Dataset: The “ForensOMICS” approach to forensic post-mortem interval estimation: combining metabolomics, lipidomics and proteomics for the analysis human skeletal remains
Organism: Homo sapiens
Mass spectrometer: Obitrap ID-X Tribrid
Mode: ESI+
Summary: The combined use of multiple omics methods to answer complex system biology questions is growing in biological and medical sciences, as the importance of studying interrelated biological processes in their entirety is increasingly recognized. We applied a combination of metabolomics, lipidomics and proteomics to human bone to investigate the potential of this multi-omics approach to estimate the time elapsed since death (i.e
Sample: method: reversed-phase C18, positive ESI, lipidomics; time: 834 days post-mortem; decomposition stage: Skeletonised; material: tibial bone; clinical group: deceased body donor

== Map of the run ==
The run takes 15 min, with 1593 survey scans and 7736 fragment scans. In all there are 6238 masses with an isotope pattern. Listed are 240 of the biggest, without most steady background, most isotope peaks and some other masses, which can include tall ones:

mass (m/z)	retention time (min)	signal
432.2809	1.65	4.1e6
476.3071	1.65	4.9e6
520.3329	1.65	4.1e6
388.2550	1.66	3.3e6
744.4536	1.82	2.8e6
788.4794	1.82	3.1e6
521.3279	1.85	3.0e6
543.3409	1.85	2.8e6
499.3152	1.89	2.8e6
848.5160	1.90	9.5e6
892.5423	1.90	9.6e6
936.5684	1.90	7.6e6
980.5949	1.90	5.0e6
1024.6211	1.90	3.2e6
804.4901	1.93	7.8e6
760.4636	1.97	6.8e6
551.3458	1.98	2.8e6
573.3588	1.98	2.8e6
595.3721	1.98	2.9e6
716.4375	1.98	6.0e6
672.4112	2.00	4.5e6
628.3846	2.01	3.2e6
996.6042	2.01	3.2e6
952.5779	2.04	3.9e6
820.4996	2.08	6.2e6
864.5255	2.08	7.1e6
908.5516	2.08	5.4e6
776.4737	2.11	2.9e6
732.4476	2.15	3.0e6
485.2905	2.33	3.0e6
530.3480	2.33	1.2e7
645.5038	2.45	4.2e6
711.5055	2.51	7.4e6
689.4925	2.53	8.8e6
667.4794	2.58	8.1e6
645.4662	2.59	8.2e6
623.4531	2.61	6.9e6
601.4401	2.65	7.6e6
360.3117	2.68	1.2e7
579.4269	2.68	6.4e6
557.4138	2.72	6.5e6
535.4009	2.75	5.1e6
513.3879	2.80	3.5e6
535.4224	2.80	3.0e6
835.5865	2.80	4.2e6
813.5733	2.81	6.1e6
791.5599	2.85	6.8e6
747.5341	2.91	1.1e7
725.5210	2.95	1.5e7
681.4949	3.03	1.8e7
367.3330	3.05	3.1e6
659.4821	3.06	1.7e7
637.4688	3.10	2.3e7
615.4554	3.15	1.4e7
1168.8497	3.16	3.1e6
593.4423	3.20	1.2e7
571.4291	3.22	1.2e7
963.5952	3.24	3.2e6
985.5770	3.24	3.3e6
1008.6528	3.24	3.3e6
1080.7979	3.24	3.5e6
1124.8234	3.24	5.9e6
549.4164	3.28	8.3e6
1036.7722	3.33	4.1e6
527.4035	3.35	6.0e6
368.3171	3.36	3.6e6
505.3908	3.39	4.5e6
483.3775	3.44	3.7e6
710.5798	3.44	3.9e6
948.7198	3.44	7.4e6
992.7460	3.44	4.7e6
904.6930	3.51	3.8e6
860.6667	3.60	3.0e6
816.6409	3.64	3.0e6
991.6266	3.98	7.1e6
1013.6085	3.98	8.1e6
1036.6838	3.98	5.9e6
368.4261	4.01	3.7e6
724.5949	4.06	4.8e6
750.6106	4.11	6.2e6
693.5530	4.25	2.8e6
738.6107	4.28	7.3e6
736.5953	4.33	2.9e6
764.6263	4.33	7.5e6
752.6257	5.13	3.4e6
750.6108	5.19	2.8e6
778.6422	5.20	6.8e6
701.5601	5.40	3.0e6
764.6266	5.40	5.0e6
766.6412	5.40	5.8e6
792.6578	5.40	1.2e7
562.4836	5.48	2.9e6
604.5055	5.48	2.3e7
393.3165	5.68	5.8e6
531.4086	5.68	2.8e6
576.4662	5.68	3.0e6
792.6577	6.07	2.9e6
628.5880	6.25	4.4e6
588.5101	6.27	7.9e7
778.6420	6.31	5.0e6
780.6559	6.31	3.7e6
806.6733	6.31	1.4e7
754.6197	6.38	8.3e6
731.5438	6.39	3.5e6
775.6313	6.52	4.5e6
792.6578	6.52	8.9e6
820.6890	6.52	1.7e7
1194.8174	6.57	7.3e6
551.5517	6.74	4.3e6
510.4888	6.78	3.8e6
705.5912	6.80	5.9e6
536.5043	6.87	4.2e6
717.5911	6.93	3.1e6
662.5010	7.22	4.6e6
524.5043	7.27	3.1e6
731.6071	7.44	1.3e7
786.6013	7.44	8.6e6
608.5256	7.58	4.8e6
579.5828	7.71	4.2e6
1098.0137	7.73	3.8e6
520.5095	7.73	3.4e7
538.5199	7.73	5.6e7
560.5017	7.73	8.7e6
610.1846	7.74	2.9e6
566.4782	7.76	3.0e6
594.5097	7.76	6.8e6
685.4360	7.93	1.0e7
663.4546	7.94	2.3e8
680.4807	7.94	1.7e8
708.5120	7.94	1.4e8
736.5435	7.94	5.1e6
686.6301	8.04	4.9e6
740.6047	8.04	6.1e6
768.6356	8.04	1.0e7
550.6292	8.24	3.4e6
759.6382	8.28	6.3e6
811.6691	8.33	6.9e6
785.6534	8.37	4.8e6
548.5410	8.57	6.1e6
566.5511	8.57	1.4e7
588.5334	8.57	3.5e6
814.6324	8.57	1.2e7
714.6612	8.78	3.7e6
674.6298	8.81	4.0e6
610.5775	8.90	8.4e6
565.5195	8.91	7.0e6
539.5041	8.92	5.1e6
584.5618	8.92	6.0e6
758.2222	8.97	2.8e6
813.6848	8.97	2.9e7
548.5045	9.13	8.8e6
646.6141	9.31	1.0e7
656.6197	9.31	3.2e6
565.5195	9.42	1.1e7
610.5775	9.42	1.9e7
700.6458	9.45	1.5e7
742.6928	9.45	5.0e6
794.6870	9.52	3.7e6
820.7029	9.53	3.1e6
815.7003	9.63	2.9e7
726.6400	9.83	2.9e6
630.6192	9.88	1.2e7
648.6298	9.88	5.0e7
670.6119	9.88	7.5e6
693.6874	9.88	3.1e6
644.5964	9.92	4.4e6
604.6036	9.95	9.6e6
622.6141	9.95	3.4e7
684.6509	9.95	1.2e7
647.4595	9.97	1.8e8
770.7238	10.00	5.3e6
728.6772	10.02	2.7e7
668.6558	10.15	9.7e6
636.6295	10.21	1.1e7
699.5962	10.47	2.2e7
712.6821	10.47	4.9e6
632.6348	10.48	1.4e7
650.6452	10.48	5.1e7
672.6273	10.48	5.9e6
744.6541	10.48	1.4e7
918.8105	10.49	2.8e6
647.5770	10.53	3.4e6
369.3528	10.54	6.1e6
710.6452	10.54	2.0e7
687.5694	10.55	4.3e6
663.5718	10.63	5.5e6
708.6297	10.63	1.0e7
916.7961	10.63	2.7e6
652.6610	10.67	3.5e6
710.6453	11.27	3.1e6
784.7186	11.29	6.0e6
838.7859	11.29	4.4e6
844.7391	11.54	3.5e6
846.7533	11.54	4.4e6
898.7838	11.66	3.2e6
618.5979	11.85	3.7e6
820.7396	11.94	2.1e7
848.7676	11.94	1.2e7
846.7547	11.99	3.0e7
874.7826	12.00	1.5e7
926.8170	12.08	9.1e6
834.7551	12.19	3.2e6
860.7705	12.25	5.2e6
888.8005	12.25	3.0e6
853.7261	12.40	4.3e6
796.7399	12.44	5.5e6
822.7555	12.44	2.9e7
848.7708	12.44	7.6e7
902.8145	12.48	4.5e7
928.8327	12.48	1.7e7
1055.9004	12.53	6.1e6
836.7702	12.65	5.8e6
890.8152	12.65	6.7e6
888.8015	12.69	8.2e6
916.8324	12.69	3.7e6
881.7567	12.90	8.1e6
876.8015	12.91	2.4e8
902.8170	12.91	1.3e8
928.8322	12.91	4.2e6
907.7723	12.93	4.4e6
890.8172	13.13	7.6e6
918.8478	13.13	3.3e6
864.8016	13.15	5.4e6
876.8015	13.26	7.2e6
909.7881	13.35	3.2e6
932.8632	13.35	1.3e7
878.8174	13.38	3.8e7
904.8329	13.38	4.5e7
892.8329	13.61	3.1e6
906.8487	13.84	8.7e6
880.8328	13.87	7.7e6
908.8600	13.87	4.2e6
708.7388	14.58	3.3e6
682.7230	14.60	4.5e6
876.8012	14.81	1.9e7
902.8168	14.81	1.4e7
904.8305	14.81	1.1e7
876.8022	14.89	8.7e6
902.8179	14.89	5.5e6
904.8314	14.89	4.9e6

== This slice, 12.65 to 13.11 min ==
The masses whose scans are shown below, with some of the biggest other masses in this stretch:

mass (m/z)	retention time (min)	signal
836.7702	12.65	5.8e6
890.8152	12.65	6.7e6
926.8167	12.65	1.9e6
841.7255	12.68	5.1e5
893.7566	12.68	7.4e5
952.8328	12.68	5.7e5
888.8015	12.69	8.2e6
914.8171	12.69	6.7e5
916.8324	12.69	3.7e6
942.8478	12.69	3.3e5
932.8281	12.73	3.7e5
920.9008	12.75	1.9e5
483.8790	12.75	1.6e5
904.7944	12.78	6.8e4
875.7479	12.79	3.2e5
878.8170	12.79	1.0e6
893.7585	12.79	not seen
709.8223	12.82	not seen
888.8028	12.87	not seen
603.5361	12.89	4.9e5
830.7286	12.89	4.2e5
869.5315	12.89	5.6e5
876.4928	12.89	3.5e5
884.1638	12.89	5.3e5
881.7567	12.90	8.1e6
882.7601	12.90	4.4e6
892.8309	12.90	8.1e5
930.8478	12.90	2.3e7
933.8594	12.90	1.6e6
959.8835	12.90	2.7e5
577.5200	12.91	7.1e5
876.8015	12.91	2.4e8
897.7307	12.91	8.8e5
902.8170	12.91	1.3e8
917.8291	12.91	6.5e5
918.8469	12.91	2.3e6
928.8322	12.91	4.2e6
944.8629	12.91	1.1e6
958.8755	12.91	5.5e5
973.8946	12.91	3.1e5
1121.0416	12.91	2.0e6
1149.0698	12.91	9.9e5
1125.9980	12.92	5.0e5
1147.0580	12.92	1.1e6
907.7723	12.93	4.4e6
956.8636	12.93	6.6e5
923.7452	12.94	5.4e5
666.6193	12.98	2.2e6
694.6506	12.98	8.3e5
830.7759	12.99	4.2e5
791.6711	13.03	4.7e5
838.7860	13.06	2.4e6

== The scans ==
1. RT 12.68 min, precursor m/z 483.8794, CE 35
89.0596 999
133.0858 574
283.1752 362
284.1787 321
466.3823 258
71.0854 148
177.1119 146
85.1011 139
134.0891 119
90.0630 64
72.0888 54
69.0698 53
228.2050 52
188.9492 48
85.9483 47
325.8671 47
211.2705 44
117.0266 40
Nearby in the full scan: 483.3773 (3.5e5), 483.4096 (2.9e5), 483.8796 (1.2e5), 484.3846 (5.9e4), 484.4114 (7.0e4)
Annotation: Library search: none. No formula scored well. Fragments with one fitting formula: 89.0596 C4H9O2+, 85.1011 C6H13+, 71.0854 C5H11+, 69.0698 C5H9+. The spectrum may be mixed.

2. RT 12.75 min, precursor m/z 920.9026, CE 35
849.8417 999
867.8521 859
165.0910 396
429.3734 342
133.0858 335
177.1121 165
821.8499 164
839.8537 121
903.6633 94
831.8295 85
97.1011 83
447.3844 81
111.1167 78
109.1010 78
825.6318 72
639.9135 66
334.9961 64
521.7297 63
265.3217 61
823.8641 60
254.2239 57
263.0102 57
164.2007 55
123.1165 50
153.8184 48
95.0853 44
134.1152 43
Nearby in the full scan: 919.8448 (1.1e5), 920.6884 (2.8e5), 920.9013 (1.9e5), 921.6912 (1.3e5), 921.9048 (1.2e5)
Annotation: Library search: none. No formula scored well. Fragments with one fitting formula: 111.1167 C8H15+, 109.1010 C8H13+, 97.1011 C7H13+. The spectrum may be mixed.

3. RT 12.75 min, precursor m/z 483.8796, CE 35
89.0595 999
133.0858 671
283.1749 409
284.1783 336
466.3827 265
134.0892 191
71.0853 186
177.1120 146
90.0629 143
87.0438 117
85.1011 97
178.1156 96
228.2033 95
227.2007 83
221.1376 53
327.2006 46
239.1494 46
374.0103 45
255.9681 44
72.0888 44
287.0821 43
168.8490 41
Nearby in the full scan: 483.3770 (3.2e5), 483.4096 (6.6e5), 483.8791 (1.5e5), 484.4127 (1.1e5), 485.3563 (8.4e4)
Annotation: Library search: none. No formula scored well. Fragments with one fitting formula: 89.0595 C4H9O2+, 87.0438 C4H7O2+, 85.1011 C6H13+, 71.0853 C5H11+. The spectrum may be mixed.

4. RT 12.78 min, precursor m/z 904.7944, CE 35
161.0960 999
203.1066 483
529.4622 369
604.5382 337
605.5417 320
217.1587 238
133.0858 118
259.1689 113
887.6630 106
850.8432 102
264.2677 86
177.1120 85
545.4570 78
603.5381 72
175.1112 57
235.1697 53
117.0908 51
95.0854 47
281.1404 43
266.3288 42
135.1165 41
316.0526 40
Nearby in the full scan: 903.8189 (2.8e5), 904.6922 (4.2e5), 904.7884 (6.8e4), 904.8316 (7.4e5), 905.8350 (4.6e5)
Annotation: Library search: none. No formula scored well. Fragments with one fitting formula: 117.0908 C6H13O2+. The spectrum may be mixed.

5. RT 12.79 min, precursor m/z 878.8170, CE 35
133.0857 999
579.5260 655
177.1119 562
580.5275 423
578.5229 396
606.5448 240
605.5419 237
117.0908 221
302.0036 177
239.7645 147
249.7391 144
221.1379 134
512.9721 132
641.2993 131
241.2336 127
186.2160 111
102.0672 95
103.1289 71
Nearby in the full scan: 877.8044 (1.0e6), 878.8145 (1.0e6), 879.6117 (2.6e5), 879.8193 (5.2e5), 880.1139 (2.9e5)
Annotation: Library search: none. No formula scored well. Fragments with one fitting formula: 117.0908 C6H13O2+.

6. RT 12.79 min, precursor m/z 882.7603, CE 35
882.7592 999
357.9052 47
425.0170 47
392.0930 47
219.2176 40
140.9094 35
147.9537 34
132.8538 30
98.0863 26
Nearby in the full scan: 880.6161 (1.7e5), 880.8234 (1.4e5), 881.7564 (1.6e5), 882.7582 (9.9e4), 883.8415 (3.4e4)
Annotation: Ion formula probably C55H102NaO6+. What was isolated is the M+1 isotope of that ion.

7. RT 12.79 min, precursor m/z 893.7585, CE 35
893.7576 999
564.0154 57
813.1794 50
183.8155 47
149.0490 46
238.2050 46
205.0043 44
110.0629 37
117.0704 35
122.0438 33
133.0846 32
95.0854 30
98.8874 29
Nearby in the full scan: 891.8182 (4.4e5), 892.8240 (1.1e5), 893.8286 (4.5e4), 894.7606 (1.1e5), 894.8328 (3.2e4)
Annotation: Composition C56H102NaO6+; not identified further. This scan alone may not settle the call.

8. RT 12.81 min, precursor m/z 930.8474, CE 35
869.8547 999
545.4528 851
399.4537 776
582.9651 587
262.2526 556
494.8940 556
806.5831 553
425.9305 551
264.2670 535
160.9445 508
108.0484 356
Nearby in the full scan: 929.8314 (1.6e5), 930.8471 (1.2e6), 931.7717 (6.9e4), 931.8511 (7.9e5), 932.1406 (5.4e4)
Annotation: Ion formula probably C59H112NO6+. Much of the strong signal is not assigned to this ion.

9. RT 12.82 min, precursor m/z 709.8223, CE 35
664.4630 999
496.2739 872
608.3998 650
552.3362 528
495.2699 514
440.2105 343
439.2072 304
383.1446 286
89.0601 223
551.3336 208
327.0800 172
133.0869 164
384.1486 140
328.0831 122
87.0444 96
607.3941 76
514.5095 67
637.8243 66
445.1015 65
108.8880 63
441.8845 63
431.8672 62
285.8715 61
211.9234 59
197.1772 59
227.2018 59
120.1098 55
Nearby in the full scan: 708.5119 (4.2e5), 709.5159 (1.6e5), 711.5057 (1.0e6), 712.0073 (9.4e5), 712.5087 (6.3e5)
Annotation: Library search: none. No formula scored well. Fragments with one fitting formula: 89.0601 C4H9O2+, 87.0444 C4H7O2+.

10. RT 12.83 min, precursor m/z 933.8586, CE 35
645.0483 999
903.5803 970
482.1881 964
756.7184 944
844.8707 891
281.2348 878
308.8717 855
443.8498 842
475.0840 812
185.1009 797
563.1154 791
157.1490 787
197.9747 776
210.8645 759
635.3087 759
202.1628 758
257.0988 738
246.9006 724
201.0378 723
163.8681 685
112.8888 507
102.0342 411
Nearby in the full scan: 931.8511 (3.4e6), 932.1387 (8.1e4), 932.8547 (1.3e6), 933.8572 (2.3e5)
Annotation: Ion formula probably C58H113N2O6+. Another ion of the same compound would help confirm this. Much of the strong signal is not assigned to this ion.

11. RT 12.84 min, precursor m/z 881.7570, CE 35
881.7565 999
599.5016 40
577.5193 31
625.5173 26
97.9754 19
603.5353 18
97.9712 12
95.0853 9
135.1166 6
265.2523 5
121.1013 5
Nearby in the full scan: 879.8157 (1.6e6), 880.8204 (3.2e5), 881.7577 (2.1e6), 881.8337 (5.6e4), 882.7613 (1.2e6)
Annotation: Assigned product ions: 625.5173 C39H70NaO4+, 603.5353 C39H71O4+, 577.5193 C37H69O4+. C55H102NaO6+; most likely C55H102O6 as [M+Na]+. No structure assigned. Confidence 0.95.

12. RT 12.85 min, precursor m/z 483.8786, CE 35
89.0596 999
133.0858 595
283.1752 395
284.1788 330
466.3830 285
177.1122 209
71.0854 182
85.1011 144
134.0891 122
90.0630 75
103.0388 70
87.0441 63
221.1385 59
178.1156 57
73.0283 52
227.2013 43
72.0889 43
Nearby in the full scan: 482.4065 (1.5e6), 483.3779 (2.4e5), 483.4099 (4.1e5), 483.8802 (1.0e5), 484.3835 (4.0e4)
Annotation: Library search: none. No formula scored well. Fragments with one fitting formula: 103.0388 C4H7O3+, 89.0596 C4H9O2+, 87.0441 C4H7O2+, 85.1011 C6H13+, 71.0854 C5H11+. The spectrum may be mixed.

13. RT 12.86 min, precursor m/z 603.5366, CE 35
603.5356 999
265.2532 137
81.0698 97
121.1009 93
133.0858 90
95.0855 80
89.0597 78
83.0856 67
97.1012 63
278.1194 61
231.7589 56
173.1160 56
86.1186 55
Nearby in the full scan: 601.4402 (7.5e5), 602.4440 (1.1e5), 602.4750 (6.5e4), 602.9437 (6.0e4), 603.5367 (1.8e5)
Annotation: Appears at about the same time as scan 11, which has this ion among its fragments, so it may be a piece formed before the scan. Going by this scan only: Ion formula probably C39H71O4+.

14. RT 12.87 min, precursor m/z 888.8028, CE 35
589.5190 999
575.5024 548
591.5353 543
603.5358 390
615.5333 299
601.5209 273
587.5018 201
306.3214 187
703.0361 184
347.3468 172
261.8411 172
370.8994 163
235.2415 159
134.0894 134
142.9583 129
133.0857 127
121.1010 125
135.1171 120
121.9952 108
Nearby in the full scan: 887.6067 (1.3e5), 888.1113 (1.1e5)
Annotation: Assigned product ions: 589.5190 C38H69O4+, 575.5024 C37H67O4+. triacylglycerol; TG 53:3; C56H102O6; [M+NH4]+.

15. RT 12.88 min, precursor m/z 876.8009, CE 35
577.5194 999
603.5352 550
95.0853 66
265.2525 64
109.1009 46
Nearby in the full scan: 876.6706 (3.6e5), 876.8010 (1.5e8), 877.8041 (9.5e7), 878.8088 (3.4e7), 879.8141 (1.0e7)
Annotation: Appears at about the same time as scan 11, and the two masses fit one molecule, C55H102O6, as [M+Na]+ there and [M+NH4]+ here. Level 3: TG 52:2 | C55H102O6 | [M+NH4]+. Sum composition; the individual chains are not resolved.

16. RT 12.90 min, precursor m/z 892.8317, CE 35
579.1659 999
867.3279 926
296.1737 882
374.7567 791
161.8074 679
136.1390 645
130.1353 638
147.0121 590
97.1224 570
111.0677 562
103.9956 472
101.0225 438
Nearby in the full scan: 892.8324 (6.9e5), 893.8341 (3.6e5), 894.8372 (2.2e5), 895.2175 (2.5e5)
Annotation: Composition C56H110NO6+; not identified further. This scan alone may not settle the call. Much of the strong signal is not assigned to this ion.

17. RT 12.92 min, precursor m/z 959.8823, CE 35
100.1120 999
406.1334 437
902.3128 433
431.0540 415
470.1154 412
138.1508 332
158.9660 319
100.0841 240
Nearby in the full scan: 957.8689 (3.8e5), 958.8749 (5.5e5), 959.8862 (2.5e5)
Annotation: Ion formula probably C61H116NO6+. What was isolated is the M+1 isotope of that ion.

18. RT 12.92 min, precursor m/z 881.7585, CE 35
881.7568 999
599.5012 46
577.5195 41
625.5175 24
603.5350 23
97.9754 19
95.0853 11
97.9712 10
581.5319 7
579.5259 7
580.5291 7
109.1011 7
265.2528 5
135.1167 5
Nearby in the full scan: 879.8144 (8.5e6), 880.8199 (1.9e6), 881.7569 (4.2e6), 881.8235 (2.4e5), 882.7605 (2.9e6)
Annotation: Appears at about the same time as scan 15, and together they fit one molecule, C55H102O6, as [M+NH4]+ there and [M+Na]+ here. So this ion is probably C55H102NaO6+.

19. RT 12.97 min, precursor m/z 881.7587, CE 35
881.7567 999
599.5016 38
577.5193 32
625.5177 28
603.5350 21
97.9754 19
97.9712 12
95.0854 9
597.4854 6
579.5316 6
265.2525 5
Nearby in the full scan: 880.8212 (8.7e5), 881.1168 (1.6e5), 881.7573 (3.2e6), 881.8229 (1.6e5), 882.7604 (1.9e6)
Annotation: Appears at about the same time as scan 15, and together they fit one molecule, C55H102O6, as [M+NH4]+ there and [M+Na]+ here. So this ion is probably C55H102NaO6+.

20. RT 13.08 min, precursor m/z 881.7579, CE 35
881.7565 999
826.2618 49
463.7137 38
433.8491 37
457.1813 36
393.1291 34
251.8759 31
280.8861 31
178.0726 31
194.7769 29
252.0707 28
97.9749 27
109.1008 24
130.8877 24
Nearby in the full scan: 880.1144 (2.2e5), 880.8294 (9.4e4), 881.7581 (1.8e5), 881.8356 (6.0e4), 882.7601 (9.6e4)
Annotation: This mass peaks at the same time as that of scan 15, and together they fit one molecule, C55H102O6, as [M+NH4]+ there and [M+Na]+ here. That would make the ion C55H102NaO6+.

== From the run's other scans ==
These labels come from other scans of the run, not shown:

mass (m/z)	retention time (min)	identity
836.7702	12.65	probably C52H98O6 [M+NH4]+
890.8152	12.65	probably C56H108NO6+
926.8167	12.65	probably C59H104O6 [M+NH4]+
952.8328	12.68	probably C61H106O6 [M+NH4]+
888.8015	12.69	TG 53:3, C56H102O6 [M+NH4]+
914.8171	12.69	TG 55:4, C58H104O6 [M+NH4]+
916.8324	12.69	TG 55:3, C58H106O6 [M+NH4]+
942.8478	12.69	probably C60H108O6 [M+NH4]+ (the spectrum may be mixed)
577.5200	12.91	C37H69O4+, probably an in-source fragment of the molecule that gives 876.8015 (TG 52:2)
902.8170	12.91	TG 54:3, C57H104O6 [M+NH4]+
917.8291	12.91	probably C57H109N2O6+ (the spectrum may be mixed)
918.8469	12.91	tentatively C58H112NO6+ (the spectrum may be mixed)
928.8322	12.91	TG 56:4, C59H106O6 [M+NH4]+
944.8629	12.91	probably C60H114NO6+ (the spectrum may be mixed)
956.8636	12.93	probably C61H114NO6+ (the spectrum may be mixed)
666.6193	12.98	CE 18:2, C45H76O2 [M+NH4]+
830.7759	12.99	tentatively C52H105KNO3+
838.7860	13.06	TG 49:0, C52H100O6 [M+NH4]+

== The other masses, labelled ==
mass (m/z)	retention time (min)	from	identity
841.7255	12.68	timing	probably [M+Na]+ of the molecule that gives 836.7702 (C52H98O6)
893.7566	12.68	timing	probably [M+Na]+ of the molecule that gives 888.8015 (TG 53:3)
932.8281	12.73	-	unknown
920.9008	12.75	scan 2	unknown
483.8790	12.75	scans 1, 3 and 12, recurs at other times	unknown (perhaps background, or a peak's tail)
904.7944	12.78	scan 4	unknown
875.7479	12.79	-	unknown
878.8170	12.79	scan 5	unknown
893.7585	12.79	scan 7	probably C56H102NaO6+ (not in the survey scan, so doubtful)
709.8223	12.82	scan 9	unknown
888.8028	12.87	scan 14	TG 53:3, C56H102O6 [M+NH4]+ (not in the survey scan, so doubtful)
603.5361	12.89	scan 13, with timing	C39H71O4+, probably an in-source fragment of the molecule that gives 876.8015 (TG 52:2)
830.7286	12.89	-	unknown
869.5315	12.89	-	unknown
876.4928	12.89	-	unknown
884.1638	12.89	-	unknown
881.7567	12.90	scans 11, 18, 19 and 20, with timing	probably [M+Na]+ of the molecule that gives 876.8015 (TG 52:2)
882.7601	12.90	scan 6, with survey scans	probably an isotope peak of 881.7567
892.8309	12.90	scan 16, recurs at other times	probably C56H110NO6+ (the spectrum may be mixed) (perhaps background, or a peak's tail)
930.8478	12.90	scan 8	tentatively C59H112NO6+ (the spectrum may be mixed)
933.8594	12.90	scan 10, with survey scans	probably an isotope peak of 930.8478, and not the ion that its scan alone suggests
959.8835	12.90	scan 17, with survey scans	probably an isotope peak of 958.8755
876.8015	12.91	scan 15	TG 52:2, C55H102O6 [M+NH4]+
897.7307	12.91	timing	probably [M+K]+ of the molecule that gives 876.8015 (TG 52:2)
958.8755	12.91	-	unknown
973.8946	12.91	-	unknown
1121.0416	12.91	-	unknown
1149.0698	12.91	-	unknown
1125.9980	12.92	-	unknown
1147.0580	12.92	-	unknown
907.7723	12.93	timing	probably [M+Na]+ of the molecule that gives 902.8170 (TG 54:3)
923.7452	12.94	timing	probably [M+K]+ of the molecule that gives 902.8170 (TG 54:3)
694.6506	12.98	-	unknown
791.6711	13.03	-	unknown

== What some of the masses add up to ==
- At 12.65 min, 2 masses probably come from one molecule, C52H98O6: 836.7702 [M+NH4]+ and 841.7255 [M+Na]+.
- At 12.69 min, 2 masses probably come from one molecule, TG 53:3 (C56H102O6): 888.8015 [M+NH4]+ and 893.7566 [M+Na]+.
- At 12.91 min, 5 masses probably come from one molecule, TG 52:2 (C55H102O6): 876.8015 [M+NH4]+, 881.7567 [M+Na]+, 897.7307 [M+K]+, 577.5200 fragment and 603.5361 fragment.
- At 12.91 min, 3 masses probably come from one molecule, TG 54:3 (C57H104O6): 902.8170 [M+NH4]+, 907.7723 [M+Na]+ and 923.7452 [M+K]+.